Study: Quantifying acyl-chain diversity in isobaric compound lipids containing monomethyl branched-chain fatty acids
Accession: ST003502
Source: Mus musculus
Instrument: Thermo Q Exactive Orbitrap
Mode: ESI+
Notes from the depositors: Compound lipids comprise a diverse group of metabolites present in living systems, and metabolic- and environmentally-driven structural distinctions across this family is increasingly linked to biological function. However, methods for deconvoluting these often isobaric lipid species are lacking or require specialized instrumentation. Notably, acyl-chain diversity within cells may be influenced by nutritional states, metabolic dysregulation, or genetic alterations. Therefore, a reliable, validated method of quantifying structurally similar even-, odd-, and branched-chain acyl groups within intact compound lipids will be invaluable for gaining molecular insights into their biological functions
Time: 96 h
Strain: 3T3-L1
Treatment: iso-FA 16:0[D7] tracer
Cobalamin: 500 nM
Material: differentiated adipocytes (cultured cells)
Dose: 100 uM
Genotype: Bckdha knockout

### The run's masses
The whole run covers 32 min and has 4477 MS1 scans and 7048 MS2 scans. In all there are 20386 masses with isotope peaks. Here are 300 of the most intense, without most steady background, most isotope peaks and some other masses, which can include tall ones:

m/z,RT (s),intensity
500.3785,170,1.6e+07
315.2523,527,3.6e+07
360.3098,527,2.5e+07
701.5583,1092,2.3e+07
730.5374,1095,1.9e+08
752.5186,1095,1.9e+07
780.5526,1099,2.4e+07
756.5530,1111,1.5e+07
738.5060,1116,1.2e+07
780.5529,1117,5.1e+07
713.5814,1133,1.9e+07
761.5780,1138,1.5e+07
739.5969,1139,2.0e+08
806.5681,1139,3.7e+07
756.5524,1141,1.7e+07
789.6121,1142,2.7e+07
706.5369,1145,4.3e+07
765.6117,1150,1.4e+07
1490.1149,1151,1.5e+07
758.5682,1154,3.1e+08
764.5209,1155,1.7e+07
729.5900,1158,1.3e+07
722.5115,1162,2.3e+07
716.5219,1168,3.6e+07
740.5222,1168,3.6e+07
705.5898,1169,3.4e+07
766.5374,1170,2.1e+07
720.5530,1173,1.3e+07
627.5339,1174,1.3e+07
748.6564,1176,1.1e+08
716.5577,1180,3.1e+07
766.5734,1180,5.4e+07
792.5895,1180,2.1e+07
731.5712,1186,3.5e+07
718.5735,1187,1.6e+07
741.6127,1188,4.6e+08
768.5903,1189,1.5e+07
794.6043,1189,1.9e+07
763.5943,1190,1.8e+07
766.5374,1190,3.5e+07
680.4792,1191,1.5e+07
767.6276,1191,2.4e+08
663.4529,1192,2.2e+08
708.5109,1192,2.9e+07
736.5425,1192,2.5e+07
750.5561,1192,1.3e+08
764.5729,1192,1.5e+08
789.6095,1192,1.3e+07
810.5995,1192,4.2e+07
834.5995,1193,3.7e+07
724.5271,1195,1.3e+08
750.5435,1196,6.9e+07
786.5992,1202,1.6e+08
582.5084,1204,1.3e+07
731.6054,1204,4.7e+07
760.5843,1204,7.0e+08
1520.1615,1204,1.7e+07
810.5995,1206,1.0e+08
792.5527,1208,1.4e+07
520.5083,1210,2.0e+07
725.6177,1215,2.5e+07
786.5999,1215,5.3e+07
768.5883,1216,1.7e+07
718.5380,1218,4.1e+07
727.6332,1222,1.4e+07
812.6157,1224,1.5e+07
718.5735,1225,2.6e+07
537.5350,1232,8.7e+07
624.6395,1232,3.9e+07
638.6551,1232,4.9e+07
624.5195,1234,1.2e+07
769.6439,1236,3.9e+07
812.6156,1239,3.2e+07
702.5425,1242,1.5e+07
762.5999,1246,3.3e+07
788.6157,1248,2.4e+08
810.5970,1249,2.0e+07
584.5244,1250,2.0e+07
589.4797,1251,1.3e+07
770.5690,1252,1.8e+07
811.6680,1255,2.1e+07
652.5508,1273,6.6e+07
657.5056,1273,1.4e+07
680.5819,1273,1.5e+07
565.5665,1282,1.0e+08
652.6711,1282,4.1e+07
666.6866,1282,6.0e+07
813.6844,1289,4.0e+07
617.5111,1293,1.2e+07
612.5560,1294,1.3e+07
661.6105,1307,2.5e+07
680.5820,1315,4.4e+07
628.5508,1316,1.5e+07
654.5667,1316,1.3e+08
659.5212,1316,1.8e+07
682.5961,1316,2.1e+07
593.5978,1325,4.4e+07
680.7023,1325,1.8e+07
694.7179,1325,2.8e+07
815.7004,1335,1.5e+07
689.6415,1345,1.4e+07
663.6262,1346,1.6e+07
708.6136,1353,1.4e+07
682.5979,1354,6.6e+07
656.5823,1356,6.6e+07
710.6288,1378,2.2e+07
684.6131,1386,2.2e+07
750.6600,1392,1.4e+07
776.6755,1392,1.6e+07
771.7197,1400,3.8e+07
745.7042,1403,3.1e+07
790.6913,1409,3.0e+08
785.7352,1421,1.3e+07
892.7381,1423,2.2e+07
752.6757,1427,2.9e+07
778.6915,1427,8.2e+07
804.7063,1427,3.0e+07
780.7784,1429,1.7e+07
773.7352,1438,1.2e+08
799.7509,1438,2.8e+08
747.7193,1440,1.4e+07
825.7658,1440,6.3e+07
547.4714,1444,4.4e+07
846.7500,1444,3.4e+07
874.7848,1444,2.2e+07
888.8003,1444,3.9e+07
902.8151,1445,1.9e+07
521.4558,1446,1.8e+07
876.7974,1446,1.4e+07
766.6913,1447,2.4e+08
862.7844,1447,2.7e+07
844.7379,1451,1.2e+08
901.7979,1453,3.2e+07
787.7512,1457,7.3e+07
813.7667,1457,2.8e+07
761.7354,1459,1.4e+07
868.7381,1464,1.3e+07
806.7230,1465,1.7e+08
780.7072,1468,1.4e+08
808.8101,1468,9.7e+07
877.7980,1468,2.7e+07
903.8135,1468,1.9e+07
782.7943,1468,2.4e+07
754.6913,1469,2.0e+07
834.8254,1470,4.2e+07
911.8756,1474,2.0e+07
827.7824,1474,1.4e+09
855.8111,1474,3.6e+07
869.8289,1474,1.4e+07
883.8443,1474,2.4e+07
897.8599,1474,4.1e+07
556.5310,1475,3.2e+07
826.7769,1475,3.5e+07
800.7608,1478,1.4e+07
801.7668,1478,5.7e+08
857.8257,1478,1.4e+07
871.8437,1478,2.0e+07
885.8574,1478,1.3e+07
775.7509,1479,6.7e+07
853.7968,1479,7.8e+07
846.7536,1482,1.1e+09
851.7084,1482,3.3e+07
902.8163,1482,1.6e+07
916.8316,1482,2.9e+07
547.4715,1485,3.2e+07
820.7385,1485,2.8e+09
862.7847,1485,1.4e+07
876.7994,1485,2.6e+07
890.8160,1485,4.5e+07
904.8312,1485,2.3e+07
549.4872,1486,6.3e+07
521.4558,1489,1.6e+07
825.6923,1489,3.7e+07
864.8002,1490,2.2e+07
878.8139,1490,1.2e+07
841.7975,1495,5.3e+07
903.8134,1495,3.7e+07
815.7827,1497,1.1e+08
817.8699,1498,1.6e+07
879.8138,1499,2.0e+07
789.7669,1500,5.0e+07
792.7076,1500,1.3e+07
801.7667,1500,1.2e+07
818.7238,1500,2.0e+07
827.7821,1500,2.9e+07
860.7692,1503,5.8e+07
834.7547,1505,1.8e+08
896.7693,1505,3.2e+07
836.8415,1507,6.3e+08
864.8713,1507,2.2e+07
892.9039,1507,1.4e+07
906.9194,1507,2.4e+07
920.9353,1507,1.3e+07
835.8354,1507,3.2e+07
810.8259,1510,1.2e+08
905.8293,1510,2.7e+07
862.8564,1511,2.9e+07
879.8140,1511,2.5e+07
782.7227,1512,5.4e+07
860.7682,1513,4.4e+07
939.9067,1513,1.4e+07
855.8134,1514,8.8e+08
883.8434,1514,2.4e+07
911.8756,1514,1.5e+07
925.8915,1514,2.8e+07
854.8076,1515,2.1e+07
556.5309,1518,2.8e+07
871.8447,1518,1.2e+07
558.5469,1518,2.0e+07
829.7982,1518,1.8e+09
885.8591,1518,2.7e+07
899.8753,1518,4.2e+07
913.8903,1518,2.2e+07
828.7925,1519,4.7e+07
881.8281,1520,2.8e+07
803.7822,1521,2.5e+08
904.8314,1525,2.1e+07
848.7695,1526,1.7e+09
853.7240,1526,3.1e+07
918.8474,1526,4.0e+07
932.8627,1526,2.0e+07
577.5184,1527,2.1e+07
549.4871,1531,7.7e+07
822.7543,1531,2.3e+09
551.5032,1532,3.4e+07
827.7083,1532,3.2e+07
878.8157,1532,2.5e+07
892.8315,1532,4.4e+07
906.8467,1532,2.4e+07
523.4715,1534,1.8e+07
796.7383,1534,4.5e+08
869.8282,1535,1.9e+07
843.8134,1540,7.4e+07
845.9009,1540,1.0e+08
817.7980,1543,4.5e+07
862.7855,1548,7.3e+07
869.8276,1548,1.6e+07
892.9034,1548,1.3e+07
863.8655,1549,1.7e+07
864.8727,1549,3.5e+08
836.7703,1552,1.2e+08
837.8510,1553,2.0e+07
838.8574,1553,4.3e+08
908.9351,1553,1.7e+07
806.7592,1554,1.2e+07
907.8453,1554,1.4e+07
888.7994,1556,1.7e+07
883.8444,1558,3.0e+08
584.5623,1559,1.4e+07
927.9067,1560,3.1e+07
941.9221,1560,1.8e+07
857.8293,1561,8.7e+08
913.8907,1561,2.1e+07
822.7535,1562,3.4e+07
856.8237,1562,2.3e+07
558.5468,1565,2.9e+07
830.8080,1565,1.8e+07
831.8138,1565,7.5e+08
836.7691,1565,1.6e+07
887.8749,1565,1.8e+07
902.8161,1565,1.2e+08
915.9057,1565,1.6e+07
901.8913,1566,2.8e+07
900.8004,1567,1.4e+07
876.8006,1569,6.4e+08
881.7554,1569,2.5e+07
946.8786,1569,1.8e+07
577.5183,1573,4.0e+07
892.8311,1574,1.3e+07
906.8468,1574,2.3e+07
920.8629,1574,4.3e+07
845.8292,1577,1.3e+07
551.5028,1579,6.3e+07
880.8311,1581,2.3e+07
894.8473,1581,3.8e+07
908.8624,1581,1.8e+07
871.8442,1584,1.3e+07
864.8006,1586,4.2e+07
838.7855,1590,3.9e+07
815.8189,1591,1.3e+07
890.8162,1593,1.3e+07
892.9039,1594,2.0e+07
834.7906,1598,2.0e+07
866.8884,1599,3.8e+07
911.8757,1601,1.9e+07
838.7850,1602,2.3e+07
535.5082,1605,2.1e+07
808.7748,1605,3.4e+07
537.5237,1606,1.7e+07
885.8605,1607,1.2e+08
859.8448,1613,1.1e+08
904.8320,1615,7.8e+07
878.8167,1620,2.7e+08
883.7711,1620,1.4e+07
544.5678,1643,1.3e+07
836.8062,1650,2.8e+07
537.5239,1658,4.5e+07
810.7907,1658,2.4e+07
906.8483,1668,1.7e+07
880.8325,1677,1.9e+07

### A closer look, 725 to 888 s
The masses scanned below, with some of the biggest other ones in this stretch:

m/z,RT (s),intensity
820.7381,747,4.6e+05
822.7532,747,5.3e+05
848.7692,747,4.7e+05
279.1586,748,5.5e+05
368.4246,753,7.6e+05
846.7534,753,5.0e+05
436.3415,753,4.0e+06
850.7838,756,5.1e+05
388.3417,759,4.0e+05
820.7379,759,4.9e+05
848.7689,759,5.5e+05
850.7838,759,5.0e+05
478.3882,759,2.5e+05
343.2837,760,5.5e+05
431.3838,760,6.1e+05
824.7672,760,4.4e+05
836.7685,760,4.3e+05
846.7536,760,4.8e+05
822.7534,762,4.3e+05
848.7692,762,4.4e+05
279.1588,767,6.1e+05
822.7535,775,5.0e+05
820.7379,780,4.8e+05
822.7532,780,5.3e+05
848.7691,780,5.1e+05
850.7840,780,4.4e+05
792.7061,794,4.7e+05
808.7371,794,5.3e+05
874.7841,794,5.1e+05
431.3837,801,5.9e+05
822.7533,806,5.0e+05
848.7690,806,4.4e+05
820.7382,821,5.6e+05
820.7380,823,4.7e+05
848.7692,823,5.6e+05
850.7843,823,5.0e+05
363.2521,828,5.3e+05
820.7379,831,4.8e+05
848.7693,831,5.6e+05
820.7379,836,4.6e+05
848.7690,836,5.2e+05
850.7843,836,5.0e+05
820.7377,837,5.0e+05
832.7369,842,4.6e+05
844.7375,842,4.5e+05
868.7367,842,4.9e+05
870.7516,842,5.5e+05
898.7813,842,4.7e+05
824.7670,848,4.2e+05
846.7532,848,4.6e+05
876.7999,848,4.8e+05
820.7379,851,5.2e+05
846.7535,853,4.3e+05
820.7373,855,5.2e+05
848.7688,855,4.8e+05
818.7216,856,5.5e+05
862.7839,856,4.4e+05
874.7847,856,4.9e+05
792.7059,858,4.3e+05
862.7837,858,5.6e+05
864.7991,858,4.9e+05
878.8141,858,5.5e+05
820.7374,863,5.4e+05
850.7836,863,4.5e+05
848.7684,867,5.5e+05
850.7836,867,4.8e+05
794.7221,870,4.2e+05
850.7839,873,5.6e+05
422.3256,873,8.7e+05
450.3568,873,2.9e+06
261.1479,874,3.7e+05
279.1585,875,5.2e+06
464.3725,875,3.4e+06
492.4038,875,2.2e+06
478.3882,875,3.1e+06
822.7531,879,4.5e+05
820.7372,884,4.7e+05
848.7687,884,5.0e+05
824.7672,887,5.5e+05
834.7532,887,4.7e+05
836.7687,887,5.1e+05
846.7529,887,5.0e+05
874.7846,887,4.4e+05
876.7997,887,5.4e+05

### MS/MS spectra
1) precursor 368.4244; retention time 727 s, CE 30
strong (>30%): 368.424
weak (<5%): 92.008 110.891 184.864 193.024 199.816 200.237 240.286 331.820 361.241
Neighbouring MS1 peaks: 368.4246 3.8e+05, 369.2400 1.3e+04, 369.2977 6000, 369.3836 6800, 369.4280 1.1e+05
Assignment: Ion formula probably C25H54N+.

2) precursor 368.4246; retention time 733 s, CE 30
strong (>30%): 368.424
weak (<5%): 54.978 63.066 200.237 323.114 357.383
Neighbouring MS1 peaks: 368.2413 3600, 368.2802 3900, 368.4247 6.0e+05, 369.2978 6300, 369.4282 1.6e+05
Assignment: Composition C25H54N+; not identified further.

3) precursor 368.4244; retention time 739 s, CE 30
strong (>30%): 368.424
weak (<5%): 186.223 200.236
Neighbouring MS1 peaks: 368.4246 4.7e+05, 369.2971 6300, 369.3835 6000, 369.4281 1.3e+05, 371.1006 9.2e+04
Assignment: Ion formula probably C25H54N+. A better scan would help confirm this.
Candidates for C25H53N [M+H]+, with the chance of each:
  N-dodecyl-N-methyldodecan-1-amine, CCCCCCCCCCCCN(C)CCCCCCCCCCCC 0.10
  other 0.90
Peak formulas, by exact mass:
  200.236 = C13H30N+
  368.424 = C25H54N+ precursor

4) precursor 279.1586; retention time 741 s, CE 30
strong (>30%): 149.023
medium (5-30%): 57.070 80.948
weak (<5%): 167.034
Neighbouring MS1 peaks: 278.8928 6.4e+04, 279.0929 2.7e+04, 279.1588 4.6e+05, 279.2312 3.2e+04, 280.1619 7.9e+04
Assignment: [M+H]+ of C16H22O4; best candidate, uncertain: MEHP, CCCCC(CC)COC(=O)c1ccccc1C(=O)O. Class: Benzene and substituted derivatives.
Candidates for C16H22O4 [M+H]+, with the chance of each:
  MEHP, CCCCC(CC)COC(=O)c1ccccc1C(=O)O 0.66
  Octyl hydrogen phthalate, CCCCCCCCOC(=O)c1ccccc1C(=O)O 0.04
  other 0.30
Peak formulas, by exact mass:
  57.070 = C4H9+
  149.023 = C8H5O3+
  167.034 = C8H7O4+

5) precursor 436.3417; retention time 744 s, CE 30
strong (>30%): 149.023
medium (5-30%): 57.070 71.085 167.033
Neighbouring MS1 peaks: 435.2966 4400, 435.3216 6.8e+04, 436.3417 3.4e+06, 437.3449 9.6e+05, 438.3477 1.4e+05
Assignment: Ion C26H46NO4+, likely [M+NH4]+ of C26H42O4; structure open. Class: Benzene and substituted derivatives.
Candidates for C26H42O4 [M+NH4]+, with the chance of each:
  Dinonyl phthalate, CCCCCCCCCOC(=O)c1ccccc1C(=O)OCCCCCCCCC 0.11
  Octyl decyl phthalate, CCCCCCCCCCOC(=O)c1ccccc1C(=O)OCCCCCCCC 0.05
  1-O-heptyl 2-O-undecyl benzene-1,2-dicarboxylate, CCCCCCCCCCCOC(=O)c1ccccc1C(=O)OCCCCCCC 0.04
  bis(2-ethylheptyl) benzene-1,2-dicarboxylate, CCCCCC(CC)COC(=O)c1ccccc1C(=O)OCC(CC)CCCCC 0.03
  other 0.77
Peak formulas, by exact mass:
  57.070 = C4H9+
  71.085 = C5H11+
  149.023 = C8H5O3+
  167.033 = C8H7O4+

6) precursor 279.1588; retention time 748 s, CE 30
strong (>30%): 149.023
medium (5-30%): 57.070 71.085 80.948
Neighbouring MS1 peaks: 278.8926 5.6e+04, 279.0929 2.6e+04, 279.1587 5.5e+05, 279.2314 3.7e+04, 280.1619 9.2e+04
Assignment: [M+H]+ of C16H22O4; best candidate, uncertain: MEHP, CCCCC(CC)COC(=O)c1ccccc1C(=O)O. Class: Benzene and substituted derivatives.
Candidates for C16H22O4 [M+H]+, with the chance of each:
  MEHP, CCCCC(CC)COC(=O)c1ccccc1C(=O)O 0.65
  Octyl hydrogen phthalate, CCCCCCCCOC(=O)c1ccccc1C(=O)O 0.04
  other 0.31
Peak formulas, by exact mass:
  57.070 = C4H9+
  71.085 = C5H11+
  149.023 = C8H5O3+

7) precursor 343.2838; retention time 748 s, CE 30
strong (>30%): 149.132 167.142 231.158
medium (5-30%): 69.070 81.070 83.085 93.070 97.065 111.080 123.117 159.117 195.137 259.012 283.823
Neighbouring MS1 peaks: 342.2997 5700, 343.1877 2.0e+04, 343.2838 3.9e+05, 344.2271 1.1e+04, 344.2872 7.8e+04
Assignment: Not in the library, but it fragments like Dibutyl sebacate (CCCCOC(=O)CCCCCCCCC(=O)OCCCC) offset by +28.0313 = +C2H4. 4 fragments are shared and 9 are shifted. Likely C20H38O4, observed as [M+H]+. The link is tentative.
Peak formulas, by exact mass:
  69.070 = C5H9+
  81.070 = C6H9+
  83.085 = C6H11+
  93.070 = C7H9+
  97.065 = C6H9O+
  111.080 = C7H11O+
  123.117 = C9H15+
  149.132 = C11H17+
  159.117 = C12H15+
  167.142 = C11H19O+
  231.158 = C12H23O4+

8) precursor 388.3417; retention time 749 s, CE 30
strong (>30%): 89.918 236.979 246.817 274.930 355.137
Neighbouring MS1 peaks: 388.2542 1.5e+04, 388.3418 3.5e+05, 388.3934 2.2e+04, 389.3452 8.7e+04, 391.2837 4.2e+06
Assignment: Ion formula probably C22H46NO4+. Some main peaks are unassigned, so the spectrum may be mixed.

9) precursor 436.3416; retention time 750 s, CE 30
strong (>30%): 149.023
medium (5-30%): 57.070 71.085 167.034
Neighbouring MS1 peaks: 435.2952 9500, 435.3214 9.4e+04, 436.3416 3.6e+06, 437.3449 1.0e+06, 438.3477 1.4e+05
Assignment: Ion C26H46NO4+, likely [M+NH4]+ of C26H42O4; structure open. Class: Benzene and substituted derivatives.
Candidates for C26H42O4 [M+NH4]+, with the chance of each:
  Dinonyl phthalate, CCCCCCCCCOC(=O)c1ccccc1C(=O)OCCCCCCCCC 0.11
  Octyl decyl phthalate, CCCCCCCCCCOC(=O)c1ccccc1C(=O)OCCCCCCCC 0.05
  1-O-heptyl 2-O-undecyl benzene-1,2-dicarboxylate, CCCCCCCCCCCOC(=O)c1ccccc1C(=O)OCCCCCCC 0.04
  bis(2-ethylheptyl) benzene-1,2-dicarboxylate, CCCCCC(CC)COC(=O)c1ccccc1C(=O)OCC(CC)CCCCC 0.03
  other 0.77
Peak formulas, by exact mass:
  57.070 = C4H9+
  71.085 = C5H11+
  149.023 = C8H5O3+
  167.034 = C8H7O4+

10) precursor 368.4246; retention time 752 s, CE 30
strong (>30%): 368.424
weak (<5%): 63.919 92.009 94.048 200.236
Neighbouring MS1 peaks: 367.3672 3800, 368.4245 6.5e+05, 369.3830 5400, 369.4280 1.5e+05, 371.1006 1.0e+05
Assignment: Ion formula probably C25H54N+.

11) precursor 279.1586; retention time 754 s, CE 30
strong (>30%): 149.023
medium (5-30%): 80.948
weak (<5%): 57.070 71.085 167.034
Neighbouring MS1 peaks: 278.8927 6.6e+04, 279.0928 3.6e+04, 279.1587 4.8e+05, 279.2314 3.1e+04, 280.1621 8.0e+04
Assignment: [M+H]+ of C16H22O4; best candidate, uncertain: MEHP, CCCCC(CC)COC(=O)c1ccccc1C(=O)O.
Candidates for C16H22O4 [M+H]+, with the chance of each:
  MEHP, CCCCC(CC)COC(=O)c1ccccc1C(=O)O 0.65
  Octyl hydrogen phthalate, CCCCCCCCOC(=O)c1ccccc1C(=O)O 0.04
  other 0.31
Peak formulas, by exact mass:
  57.070 = C4H9+
  71.085 = C5H11+
  149.023 = C8H5O3+
  167.034 = C8H7O4+

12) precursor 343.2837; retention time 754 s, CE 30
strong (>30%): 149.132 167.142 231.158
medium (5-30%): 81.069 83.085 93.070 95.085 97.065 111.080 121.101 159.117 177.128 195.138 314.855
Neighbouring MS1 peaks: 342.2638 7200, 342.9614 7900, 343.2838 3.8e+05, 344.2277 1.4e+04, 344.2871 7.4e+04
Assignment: Ion C20H39O4+, likely [M+H]+ of C20H38O4; structure open. Class: Fatty Acyls.
Candidates for C20H38O4 [M+H]+, with the chance of each:
  dibutyl dodecanedioate, CCCCOC(=O)CCCCCCCCCCC(=O)OCCCC 0.24
  bis(2-methylpropyl) dodecanedioate, CC(C)COC(=O)CCCCCCCCCCC(=O)OCC(C)C 0.06
  other 0.70
Peak formulas, by exact mass:
  81.069 = C6H9+
  83.085 = C6H11+
  93.070 = C7H9+
  95.085 = C7H11+
  97.065 = C6H9O+
  111.080 = C7H11O+
  121.101 = C9H13+
  149.132 = C11H17+
  159.117 = C12H15+
  167.142 = C11H19O+
  177.128 = C12H17O+
  231.158 = C12H23O4+

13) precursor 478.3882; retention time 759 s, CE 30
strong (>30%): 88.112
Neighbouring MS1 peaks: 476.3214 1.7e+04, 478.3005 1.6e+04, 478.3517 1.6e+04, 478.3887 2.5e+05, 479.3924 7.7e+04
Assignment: Composition C29H52NO4+; not identified further. Class: Steroids and steroid derivatives.
Peak formulas, by exact mass:
  88.112 = C5H14N+

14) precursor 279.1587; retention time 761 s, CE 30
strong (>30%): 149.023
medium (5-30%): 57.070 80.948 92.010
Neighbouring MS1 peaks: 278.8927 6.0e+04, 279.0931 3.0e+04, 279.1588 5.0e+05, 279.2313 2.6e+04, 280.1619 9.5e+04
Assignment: Composition C16H23O4+; not identified further. Class: Benzene and substituted derivatives.
Peak formulas, by exact mass:
  57.070 = C4H9+
  149.023 = C8H5O3+

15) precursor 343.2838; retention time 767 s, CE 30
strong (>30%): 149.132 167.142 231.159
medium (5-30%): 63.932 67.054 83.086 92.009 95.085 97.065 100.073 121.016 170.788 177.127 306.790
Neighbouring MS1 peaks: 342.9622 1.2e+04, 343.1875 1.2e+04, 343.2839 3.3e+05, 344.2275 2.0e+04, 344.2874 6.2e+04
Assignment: Ion C20H39O4+, likely [M+H]+ of C20H38O4; structure open. Class: Fatty Acyls.
Candidates for C20H38O4 [M+H]+, with the chance of each:
  dibutyl dodecanedioate, CCCCOC(=O)CCCCCCCCCCC(=O)OCCCC 0.24
  bis(2-methylpropyl) dodecanedioate, CC(C)COC(=O)CCCCCCCCCCC(=O)OCC(C)C 0.06
  other 0.70
Peak formulas, by exact mass:
  67.054 = C5H7+
  83.086 = C6H11+
  95.085 = C7H11+
  97.065 = C6H9O+
  149.132 = C11H17+
  167.142 = C11H19O+
  177.127 = C12H17O+
  231.159 = C12H23O4+

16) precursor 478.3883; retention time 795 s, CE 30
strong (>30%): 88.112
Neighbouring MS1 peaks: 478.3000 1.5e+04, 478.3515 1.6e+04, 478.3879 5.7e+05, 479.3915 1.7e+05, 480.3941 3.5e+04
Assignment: Ion formula probably C29H52NO4+.
Peak formulas, by exact mass:
  88.112 = C5H14N+

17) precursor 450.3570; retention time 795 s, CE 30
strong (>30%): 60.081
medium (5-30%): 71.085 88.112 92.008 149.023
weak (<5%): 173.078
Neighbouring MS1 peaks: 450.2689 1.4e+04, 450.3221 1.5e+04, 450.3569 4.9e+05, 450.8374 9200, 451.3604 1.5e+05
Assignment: Ion formula probably C27H48NO4+.
Peak formulas, by exact mass:
  60.081 = C3H10N+
  71.085 = C5H11+
  88.112 = C5H14N+
  149.023 = C8H5O3+

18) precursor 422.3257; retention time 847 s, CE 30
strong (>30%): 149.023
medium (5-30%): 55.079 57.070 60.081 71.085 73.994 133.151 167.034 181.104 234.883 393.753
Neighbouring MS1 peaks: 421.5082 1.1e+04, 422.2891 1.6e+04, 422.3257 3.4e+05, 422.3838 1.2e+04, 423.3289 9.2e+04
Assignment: Ion C25H44NO4+, likely [M+NH4]+ of C25H40O4; structure open. Class: Benzene and substituted derivatives.
Peak formulas, by exact mass:
  57.070 = C4H9+
  71.085 = C5H11+
  149.023 = C8H5O3+
  167.034 = C8H7O4+

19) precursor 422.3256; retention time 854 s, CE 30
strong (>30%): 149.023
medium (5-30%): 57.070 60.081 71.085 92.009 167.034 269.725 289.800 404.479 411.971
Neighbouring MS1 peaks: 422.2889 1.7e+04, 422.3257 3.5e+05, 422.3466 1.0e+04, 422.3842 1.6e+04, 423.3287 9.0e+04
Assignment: Ion C25H44NO4+, likely [M+NH4]+ of C25H40O4; structure open. Class: Benzene and substituted derivatives.
Peak formulas, by exact mass:
  57.070 = C4H9+
  71.085 = C5H11+
  149.023 = C8H5O3+
  167.034 = C8H7O4+

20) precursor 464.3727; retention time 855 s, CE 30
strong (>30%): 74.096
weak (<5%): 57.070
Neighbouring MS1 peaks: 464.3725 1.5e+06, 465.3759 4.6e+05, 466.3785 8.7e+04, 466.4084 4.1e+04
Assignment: Ion formula probably C28H50NO4+.
Peak formulas, by exact mass:
  57.070 = C4H9+
  74.096 = C4H12N+

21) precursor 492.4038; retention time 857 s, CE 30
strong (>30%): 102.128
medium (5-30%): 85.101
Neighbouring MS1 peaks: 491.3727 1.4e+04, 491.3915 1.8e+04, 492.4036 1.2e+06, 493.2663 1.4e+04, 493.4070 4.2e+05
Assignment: Ion formula probably C30H54NO4+.
Peak formulas, by exact mass:
  85.101 = C6H13+

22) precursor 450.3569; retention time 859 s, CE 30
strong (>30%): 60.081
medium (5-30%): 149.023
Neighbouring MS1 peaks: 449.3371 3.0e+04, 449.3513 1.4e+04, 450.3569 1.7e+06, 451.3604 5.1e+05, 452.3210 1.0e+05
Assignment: Ion formula probably C27H48NO4+.
Peak formulas, by exact mass:
  60.081 = C3H10N+
  149.023 = C8H5O3+

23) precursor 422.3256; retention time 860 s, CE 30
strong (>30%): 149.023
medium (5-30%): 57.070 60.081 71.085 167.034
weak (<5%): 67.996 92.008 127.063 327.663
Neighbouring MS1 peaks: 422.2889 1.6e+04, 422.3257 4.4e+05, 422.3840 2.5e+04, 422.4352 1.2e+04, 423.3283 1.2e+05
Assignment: Ion C25H44NO4+, likely [M+NH4]+ of C25H40O4; structure open. Class: Benzene and substituted derivatives.
Peak formulas, by exact mass:
  57.070 = C4H9+
  71.085 = C5H11+
  149.023 = C8H5O3+
  167.034 = C8H7O4+

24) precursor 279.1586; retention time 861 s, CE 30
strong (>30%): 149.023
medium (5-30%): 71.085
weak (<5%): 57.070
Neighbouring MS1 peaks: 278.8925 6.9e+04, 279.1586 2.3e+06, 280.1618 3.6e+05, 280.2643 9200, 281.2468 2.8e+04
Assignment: Composition C16H23O4+; not identified further. Class: Benzene and substituted derivatives.
Peak formulas, by exact mass:
  57.070 = C4H9+
  71.085 = C5H11+
  149.023 = C8H5O3+

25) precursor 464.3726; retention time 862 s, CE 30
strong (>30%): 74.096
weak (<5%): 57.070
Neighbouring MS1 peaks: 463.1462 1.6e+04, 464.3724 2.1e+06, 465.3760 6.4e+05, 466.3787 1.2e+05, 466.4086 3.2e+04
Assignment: Ion formula probably C28H50NO4+.
Peak formulas, by exact mass:
  57.070 = C4H9+
  74.096 = C4H12N+

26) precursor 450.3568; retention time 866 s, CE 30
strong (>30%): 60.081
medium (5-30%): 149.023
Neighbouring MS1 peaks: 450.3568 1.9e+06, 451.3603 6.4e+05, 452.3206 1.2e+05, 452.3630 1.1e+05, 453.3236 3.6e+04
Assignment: Composition C27H48NO4+; not identified further.
Peak formulas, by exact mass:
  60.081 = C3H10N+
  149.023 = C8H5O3+

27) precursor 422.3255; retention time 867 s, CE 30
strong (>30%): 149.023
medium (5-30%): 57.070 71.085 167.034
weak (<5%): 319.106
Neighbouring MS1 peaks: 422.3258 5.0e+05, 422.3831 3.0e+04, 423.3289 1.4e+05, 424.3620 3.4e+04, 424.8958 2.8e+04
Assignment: Ion C25H44NO4+, likely [M+NH4]+ of C25H40O4; structure open.
Peak formulas, by exact mass:
  57.070 = C4H9+
  71.085 = C5H11+
  149.023 = C8H5O3+
  167.034 = C8H7O4+

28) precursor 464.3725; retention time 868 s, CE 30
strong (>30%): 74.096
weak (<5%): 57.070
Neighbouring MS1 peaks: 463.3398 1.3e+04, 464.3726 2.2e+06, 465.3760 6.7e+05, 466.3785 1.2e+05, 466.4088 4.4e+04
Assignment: Ion formula probably C28H50NO4+.
Peak formulas, by exact mass:
  57.070 = C4H9+
  74.096 = C4H12N+

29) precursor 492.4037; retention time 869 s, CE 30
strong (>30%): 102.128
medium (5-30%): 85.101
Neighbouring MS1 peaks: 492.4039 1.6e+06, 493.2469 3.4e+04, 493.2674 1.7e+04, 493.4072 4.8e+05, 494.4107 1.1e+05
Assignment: Ion formula probably C30H54NO4+.
Peak formulas, by exact mass:
  85.101 = C6H13+

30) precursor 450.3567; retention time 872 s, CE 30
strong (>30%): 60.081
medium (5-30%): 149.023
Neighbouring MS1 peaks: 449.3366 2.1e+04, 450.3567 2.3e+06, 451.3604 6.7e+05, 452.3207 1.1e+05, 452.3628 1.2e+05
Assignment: Composition C27H48NO4+; not identified further.
Peak formulas, by exact mass:
  60.081 = C3H10N+
  149.023 = C8H5O3+

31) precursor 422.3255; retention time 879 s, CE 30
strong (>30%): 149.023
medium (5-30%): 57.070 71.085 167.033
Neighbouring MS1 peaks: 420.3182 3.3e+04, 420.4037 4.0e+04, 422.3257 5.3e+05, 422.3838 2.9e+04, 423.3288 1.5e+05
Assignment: Ion C25H44NO4+, likely [M+NH4]+ of C25H40O4; structure open.
Peak formulas, by exact mass:
  57.070 = C4H9+
  71.085 = C5H11+
  149.023 = C8H5O3+
  167.033 = C8H7O4+

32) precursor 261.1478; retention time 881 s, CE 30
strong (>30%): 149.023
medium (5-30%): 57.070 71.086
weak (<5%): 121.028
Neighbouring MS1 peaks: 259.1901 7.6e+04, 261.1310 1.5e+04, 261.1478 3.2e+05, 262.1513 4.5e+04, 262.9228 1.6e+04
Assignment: Composition C16H21O3+; not identified further. Class: Benzene and substituted derivatives.
Peak formulas, by exact mass:
  57.070 = C4H9+
  71.086 = C5H11+
  121.028 = C7H5O2+
  149.023 = C8H5O3+

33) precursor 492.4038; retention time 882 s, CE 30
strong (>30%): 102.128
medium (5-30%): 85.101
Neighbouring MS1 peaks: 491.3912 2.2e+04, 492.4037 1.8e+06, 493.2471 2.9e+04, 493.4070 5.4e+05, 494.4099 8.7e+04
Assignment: Ion formula probably C30H54NO4+.
Peak formulas, by exact mass:
  85.101 = C6H13+

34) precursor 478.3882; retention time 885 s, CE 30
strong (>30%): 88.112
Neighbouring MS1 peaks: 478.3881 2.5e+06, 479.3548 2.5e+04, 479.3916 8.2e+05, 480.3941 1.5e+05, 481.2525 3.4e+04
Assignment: Ion formula probably C29H52NO4+.
Peak formulas, by exact mass:
  88.112 = C5H14N+

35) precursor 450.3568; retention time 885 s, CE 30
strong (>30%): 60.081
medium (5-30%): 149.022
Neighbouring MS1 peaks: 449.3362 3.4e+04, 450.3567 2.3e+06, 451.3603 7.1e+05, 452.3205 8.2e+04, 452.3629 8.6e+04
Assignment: Composition C27H48NO4+; not identified further.
Peak formulas, by exact mass:
  60.081 = C3H10N+
  149.022 = C8H5O3+

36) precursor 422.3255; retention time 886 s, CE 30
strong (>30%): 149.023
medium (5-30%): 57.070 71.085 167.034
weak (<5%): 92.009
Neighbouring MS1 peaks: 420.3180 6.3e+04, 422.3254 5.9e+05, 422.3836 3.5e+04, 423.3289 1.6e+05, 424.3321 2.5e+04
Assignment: Ion C25H44NO4+, likely [M+NH4]+ of C25H40O4; structure open. Class: Benzene and substituted derivatives.
Peak formulas, by exact mass:
  57.070 = C4H9+
  71.085 = C5H11+
  149.023 = C8H5O3+
  167.034 = C8H7O4+

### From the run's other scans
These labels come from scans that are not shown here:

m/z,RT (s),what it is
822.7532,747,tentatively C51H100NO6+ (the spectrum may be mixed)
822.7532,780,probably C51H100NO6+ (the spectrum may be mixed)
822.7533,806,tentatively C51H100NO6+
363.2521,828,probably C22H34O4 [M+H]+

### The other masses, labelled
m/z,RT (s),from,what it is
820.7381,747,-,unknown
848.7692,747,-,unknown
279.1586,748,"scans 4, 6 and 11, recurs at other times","tentatively MEHP, C16H22O4 [M+H]+, usually a lab contaminant (perhaps background, or a peak's tail)"
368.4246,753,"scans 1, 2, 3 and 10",tentatively C25H54N+
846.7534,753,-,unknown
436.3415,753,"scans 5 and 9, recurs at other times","probably C26H42O4 [M+NH4]+ (perhaps background, or a peak's tail)"
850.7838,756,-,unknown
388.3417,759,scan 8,tentatively C22H46NO4+ (the spectrum may be mixed)
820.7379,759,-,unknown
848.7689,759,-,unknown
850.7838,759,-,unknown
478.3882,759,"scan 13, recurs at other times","C29H52NO4+ (perhaps background, or a peak's tail)"
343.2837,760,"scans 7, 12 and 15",probably C20H38O4 [M+H]+
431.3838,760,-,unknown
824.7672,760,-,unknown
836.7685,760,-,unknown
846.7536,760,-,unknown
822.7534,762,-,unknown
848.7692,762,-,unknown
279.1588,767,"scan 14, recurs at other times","C16H23O4+ (perhaps background, or a peak's tail)"
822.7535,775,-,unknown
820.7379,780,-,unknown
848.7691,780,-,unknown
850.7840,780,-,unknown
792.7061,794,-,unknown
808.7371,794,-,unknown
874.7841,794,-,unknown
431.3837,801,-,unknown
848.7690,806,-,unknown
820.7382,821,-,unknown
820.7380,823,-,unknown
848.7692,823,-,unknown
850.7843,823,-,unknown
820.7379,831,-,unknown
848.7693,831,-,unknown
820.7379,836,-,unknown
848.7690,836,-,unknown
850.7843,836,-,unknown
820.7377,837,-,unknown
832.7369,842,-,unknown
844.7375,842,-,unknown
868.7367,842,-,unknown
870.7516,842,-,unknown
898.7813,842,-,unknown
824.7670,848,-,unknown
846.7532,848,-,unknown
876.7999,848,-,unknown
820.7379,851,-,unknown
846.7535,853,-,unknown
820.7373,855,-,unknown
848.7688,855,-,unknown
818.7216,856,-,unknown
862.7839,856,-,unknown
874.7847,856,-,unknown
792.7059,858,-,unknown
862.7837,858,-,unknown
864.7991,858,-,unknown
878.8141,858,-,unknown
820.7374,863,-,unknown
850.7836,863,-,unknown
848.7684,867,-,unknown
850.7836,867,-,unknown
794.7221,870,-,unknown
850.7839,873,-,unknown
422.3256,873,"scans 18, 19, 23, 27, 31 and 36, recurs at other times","probably C25H40O4 [M+NH4]+ (perhaps background, or a peak's tail)"
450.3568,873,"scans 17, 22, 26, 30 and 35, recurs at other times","tentatively C27H48NO4+ (perhaps background, or a peak's tail)"
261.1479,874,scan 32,C16H21O3+
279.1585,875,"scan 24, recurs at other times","C16H23O4+ (perhaps background, or a peak's tail)"
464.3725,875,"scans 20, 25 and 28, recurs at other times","tentatively C28H50NO4+ (perhaps background, or a peak's tail)"
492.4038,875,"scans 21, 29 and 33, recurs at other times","tentatively C30H54NO4+ (perhaps background, or a peak's tail)"
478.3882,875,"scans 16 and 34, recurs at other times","tentatively C29H52NO4+ (perhaps background, or a peak's tail)"
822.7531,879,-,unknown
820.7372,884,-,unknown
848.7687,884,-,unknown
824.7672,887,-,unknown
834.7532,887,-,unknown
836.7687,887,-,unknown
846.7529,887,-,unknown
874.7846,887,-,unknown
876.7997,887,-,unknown